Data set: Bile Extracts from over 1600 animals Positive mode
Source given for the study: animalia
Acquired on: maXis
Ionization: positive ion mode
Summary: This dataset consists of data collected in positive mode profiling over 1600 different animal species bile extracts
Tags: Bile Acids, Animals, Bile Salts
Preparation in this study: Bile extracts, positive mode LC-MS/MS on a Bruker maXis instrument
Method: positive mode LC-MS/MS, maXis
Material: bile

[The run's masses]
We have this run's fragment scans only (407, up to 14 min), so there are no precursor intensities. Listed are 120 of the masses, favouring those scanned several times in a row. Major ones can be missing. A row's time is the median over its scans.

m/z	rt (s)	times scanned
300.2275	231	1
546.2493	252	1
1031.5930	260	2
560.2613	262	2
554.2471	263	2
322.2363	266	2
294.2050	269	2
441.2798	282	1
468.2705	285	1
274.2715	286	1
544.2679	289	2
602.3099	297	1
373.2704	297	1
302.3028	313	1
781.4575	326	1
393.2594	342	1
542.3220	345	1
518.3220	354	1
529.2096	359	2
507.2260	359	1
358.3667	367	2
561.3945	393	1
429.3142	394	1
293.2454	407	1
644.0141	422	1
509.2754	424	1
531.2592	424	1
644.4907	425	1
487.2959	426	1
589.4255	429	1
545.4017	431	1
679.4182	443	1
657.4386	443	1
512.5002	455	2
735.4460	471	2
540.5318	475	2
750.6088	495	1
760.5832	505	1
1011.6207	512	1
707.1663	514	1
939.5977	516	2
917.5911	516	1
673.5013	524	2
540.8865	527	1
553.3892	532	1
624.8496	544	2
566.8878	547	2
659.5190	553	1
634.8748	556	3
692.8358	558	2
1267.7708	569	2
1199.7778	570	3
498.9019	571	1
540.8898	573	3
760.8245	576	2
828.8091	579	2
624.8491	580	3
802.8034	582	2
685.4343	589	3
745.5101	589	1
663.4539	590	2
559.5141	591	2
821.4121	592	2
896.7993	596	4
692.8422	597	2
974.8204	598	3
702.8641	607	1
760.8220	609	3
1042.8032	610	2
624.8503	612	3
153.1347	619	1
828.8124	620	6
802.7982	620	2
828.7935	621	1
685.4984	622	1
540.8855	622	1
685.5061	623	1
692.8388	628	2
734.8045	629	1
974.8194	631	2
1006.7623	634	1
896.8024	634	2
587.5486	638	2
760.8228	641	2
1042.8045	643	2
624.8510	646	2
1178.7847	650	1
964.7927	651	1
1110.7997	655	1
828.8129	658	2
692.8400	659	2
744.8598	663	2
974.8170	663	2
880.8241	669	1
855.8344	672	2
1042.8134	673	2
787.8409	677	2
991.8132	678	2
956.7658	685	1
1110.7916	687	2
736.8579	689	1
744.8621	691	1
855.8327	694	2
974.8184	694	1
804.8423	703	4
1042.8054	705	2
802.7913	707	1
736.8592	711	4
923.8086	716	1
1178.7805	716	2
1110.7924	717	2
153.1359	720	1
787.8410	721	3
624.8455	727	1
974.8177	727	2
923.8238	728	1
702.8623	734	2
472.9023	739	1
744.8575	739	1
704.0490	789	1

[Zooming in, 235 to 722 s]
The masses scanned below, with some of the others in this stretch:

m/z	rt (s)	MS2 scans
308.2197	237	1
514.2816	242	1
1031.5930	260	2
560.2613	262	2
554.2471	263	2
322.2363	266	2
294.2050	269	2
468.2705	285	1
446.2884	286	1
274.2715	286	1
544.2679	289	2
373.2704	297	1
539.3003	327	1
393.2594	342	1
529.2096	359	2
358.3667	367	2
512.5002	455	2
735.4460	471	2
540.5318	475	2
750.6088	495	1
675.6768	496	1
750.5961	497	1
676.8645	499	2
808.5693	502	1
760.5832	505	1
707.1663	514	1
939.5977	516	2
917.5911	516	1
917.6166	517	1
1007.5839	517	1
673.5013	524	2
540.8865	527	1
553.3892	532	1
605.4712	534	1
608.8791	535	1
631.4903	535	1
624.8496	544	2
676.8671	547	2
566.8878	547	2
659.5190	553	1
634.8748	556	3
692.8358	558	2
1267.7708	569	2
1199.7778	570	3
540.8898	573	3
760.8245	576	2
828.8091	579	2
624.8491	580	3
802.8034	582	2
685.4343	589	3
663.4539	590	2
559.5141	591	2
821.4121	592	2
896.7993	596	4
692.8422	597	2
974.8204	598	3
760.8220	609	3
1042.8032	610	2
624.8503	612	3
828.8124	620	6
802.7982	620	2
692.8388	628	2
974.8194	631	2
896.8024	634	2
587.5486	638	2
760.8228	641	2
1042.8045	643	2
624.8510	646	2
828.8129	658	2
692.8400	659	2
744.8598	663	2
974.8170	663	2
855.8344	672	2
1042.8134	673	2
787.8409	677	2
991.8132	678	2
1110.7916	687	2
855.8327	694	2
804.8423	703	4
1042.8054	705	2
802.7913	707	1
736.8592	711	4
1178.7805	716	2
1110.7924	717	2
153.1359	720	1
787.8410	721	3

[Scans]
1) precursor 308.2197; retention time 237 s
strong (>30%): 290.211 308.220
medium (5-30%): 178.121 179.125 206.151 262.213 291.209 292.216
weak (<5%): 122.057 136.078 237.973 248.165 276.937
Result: Ion C18H30NO3+, likely [M+H]+ of C18H29NO3; structure open. This scan alone may not settle the call. Confidence 0.71.
Candidates for C18H29NO3 [M+H]+, with the chance of each: O=C(O)CC1(CN2CC3(CCCCC3)CC2=O)CCCCC1: 25%; other: 75%

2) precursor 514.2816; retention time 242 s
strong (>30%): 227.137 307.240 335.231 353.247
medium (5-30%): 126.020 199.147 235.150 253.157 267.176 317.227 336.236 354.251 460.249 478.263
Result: Ion C26H44NO7S+, likely [M+H]+ of C26H43NO7S; structure open. Confidence 0.89. Class: Steroids and steroid derivatives.
Candidates for C26H43NO7S [M+H]+, with the chance of each: 7-oxo-taurodeoxycholate, CC(CCC(=O)NCCS(=O)(=O)O)C1CCC2C3C(=O)CC4CC(O)CCC4(C)C3CC(O)C12C: 42%; CC(C=CC(=O)NCCS(=O)(=O)O)C1CCC2C3C(O)C(O)C4CC(O)CCC4(C)C3CCC12C: 4%; other: 54%

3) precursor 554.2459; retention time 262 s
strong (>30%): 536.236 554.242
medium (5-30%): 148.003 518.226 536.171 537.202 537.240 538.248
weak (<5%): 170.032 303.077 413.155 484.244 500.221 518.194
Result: Ranked ion formulas (unconfirmed): C27H37N3NaO8+ 0.31. Neutral losses: H2O to 536.236, 2 H2O to 518.226.

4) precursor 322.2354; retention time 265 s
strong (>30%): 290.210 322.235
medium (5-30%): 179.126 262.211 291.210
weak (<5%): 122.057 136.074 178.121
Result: Best ion formula, uncertain: C19H32NO3+. This scan alone may not settle the call. Confidence 0.78.

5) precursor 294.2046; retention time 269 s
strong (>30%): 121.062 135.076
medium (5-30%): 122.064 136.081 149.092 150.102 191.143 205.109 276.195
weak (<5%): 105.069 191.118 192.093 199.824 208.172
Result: Composition C17H28NO3+; not identified further. This scan alone may not settle the call. Some main peaks are unassigned, so the spectrum may be mixed.

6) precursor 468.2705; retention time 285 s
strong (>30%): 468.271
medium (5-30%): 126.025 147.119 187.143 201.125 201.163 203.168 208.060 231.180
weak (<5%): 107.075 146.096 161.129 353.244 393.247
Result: Best ion formula, uncertain: C23H43KNO6+. Another ion of the same compound would help confirm this.

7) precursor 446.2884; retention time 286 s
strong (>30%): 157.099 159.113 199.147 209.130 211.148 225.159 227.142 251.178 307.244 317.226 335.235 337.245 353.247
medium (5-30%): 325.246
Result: Best ion formula, uncertain: C26H40NO5+. Confidence 0.54.

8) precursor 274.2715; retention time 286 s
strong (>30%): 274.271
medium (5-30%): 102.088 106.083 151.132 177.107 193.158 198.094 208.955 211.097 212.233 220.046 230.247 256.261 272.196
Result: Composition C16H36NO2+; not identified further. This scan alone may not settle the call.

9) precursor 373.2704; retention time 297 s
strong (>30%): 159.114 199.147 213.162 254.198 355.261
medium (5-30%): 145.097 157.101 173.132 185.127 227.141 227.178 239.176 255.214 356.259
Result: Peaks explained: 355.261 C24H35O2+, 213.162 C16H21+. Best ion formula, uncertain: C24H37O3+.

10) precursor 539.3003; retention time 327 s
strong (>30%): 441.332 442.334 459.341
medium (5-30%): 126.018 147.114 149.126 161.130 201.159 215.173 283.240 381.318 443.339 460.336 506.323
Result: Peaks explained: 459.341 C27H48NaO4+, 441.332 C27H46NaO3+. Best ion formula, uncertain: C27H48NaO7S+. Confidence 0.56. Class: Steroids and steroid derivatives.

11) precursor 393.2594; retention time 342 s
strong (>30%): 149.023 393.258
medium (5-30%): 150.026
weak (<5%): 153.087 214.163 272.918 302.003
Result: Composition C21H38NaO5+; not identified further. Another ion of the same compound would help confirm this.

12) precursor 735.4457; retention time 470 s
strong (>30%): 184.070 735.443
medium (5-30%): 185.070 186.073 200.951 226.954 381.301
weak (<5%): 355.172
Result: Best ion formula, uncertain: C38H69KN2O7P+.

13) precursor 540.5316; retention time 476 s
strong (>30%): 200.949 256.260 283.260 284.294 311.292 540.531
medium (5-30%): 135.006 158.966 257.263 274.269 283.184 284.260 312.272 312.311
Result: Best ion formula, uncertain: C34H70NO3+. This scan alone may not settle the call. Confidence 0.76.

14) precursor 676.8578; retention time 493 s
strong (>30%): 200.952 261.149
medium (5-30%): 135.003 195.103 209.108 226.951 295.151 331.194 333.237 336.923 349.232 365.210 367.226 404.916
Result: Reads as inorganic or metal-containing ion. This scan alone may not settle the call. Confidence 0.78.

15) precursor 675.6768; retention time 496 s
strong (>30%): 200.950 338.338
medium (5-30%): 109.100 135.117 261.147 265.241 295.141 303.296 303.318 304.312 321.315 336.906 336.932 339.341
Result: Composition C44H87N2O2+; not identified further. This scan alone may not settle the call. Some main peaks are unassigned, so the spectrum may be mixed.

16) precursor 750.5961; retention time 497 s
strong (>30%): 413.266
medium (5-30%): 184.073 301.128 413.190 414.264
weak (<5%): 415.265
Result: Best ion formula, uncertain: C41H82NO10+. The selected precursor is its M+2 isotope peak.

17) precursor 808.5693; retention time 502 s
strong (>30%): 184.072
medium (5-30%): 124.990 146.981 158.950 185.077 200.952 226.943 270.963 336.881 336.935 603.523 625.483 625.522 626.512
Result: Best ion formula, uncertain: C42H83NO11P+. Confidence 0.66.
Candidates for C42H82NO11P [M+H]+, with the chance of each: CCCCCCCCCCCCCCCC(=O)OCC(COP(=O)([O-])OCC[N+](C)(C)C)OC(=O)CCCCCCCC1OOC(CCCCCCCC)O1: 47%; other: 53%

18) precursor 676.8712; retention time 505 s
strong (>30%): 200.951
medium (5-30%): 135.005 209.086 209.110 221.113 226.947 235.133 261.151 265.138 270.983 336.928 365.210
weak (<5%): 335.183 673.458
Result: Reads as inorganic or metal-containing ion. This scan alone may not settle the call. Confidence 0.77.

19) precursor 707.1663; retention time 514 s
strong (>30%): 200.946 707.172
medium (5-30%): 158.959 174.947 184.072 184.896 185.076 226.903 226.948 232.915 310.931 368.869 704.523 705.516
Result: Reads as siloxane background ion. This scan alone may not settle the call. Confidence 0.93.

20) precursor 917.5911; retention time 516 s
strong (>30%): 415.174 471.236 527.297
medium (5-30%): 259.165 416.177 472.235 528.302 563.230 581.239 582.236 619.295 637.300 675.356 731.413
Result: Best ion formula, uncertain: C53H84NNaO8P+. The selected precursor is its M+1 isotope peak.

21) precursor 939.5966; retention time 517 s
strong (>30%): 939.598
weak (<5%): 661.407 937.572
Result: Best ion formula, uncertain: C51H88O13P+. This scan alone may not settle the call.

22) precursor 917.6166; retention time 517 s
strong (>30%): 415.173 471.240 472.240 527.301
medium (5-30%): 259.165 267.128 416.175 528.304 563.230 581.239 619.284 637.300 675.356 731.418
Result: Tentatively CC(C)(C)c1cc(CCC(=O)OCC(CO)(COC(=O)CCc2cc(C(C)(C)C)c(O)c(C(C)(C)C)c2)COC(=O)CCc2cc(C(C)(C)C)c(O)c(C(C)(C)C)c2)cc(C(C)(C)C)c1O (C56H84O10, [M+H]+). This scan alone may not settle the call. Confidence 0.68.
Candidates for C56H84O10 [M+H]+, with the chance of each: CC(C)(C)c1cc(CCC(=O)OCC(CO)(COC(=O)CCc2cc(C(C)(C)C)c(O)c(C(C)(C)C)c2)COC(=O)CCc2cc(C(C)(C)C)c(O)c(C(C)(C)C)c2)cc(C(C)(C)C)c1O: 68%; other: 32%

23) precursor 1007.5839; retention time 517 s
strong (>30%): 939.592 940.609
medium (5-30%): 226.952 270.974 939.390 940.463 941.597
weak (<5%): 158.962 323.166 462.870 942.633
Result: Best ion formula, uncertain: C52H89NaO15P+. Another ion of the same compound would help confirm this. Confidence 0.65.

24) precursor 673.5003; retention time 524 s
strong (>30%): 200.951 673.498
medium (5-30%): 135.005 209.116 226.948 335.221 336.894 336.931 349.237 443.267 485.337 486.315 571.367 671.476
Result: Best ion formula, uncertain: C39H70NaO7+. Another ion of the same compound would help confirm this. Some main peaks are unassigned, so the spectrum may be mixed.

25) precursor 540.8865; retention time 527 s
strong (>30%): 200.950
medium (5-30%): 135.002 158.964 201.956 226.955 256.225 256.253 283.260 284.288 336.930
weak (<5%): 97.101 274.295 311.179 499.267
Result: Reads as inorganic or metal-containing ion. Confidence 0.80.

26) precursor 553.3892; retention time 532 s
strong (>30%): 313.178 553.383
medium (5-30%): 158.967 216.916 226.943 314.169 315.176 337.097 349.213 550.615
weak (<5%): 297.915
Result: Likely CCCCCCCCCCCCOC(=O)CCSCCC(=O)OCCCCCCC(O)CCCCC or a close isomer (C30H58O5S, [M+Na]+). Another ion of the same compound would help confirm this. Confidence 0.84.

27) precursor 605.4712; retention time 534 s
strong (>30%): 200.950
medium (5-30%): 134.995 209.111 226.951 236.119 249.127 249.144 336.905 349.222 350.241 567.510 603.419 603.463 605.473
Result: Best ion formula, uncertain: C35H66NaO6+. This scan alone may not settle the call. Some main peaks are unassigned, so the spectrum may be mixed.

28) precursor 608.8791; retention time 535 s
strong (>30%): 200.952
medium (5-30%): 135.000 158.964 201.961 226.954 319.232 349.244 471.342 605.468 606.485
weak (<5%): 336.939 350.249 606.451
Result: Reads as inorganic or metal-containing ion. Confidence 0.80.

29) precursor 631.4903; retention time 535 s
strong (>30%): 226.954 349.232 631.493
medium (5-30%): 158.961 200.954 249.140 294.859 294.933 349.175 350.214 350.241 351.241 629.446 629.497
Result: Best ion formula, uncertain: C39H67O6+. This scan alone may not settle the call. Some main peaks are unassigned, so the spectrum may be mixed.

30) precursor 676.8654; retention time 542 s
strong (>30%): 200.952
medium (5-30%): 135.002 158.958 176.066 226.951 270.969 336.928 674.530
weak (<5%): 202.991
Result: Reads as inorganic or metal-containing ion. Confidence 0.80.

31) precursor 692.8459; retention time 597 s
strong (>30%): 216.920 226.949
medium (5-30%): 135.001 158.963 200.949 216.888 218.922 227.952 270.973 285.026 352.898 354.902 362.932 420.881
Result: Reads as inorganic or metal-containing ion. Confidence 0.80.

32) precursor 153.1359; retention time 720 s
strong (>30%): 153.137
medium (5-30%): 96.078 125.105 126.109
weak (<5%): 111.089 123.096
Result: Neutral losses: C2H4 to 125.105, C3H6 to 111.089.

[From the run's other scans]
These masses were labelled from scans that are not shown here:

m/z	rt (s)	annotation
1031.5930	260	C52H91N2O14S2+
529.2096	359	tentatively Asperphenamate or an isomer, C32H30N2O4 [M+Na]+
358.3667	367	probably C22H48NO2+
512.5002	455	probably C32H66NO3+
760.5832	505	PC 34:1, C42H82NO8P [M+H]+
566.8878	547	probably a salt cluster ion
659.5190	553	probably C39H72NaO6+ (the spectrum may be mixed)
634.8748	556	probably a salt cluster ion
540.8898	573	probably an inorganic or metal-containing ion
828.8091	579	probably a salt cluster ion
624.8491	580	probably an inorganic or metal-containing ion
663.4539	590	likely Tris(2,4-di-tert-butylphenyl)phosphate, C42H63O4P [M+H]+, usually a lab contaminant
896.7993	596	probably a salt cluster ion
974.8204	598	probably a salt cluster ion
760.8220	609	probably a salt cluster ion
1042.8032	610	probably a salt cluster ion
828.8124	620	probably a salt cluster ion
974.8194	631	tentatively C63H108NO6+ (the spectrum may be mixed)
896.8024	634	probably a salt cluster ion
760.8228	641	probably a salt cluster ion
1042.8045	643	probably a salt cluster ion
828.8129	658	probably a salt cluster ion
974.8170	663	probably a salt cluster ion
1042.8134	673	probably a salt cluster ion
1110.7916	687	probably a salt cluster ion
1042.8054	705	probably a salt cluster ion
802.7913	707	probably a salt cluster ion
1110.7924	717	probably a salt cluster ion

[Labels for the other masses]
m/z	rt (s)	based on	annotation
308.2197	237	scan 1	probably C18H29NO3 [M+H]+
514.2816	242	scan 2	probably C26H43NO7S [M+H]+
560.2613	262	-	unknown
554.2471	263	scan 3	unknown
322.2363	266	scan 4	tentatively C19H32NO3+
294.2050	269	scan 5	probably C17H28NO3+ (the spectrum may be mixed)
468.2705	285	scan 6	tentatively C23H43KNO6+
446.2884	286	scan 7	tentatively C26H40NO5+
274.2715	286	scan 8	probably C16H36NO2+
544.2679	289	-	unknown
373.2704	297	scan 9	tentatively C24H37O3+
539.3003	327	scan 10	tentatively C27H48NaO7S+
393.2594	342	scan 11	probably C21H38NaO5+
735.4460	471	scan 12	tentatively C38H69KN2O7P+
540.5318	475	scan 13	tentatively C34H70NO3+
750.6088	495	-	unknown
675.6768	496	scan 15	probably C44H87N2O2+ (the spectrum may be mixed)
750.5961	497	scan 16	perhaps an isotope peak of C41H82NO10+
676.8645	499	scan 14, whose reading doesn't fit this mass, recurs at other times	unknown (perhaps background, or a peak's tail)
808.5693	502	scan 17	tentatively C42H83NO11P+
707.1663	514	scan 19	probably a siloxane background ion
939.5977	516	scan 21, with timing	tentatively C51H88O13P+, though it may just be [M+Na]+ of the molecule that gives 917.6166 (C56H84O10), usually a lab contaminant
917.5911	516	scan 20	perhaps an isotope peak of C53H84NNaO8P+
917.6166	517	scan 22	tentatively CC(C)(C)c1cc(CCC(=O)OCC(CO)(COC(=O)CCc2cc(C(C)(C)C)c(O)c(C(C)(C)C)c2)COC(=O)CCc2cc(C(C)(C)C)c(O)c(C(C)(C)C)c2)cc(C(C)(C)C)c1O, C56H84O10 [M+H]+, usually a lab contaminant
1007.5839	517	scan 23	tentatively C52H89NaO15P+
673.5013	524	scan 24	tentatively C39H70NaO7+ (the spectrum may be mixed)
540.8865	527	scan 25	probably an inorganic or metal-containing ion
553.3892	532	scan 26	likely CCCCCCCCCCCCOC(=O)CCSCCC(=O)OCCCCCCC(O)CCCCC or an isomer, C30H58O5S [M+Na]+, usually a lab contaminant
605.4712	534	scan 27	tentatively C35H66NaO6+ (the spectrum may be mixed)
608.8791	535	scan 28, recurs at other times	probably an inorganic or metal-containing ion (perhaps background, or a peak's tail)
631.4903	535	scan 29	tentatively C39H67O6+ (the spectrum may be mixed)
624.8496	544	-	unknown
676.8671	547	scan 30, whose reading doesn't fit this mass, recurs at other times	unknown (perhaps background, or a peak's tail)
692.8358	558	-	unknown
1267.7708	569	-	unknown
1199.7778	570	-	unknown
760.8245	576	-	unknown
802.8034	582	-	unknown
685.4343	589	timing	probably [M+Na]+ of the molecule that gives 663.4539 (likely Tris(2,4-di-tert-butylphenyl)phosphate), usually a lab contaminant
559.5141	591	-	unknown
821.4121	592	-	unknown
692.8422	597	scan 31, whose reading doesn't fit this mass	unknown
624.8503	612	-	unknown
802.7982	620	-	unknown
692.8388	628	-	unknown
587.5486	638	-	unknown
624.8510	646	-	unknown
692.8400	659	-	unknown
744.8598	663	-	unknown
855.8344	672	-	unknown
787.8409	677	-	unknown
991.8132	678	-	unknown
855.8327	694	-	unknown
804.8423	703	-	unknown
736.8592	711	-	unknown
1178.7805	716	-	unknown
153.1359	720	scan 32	unknown
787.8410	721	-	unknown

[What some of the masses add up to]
- At 590 s, 2 masses probably come from one molecule, likely Tris(2,4-di-tert-butylphenyl)phosphate (C42H63O4P), usually a lab contaminant: 663.4539 [M+H]+ and 685.4343 [M+Na]+.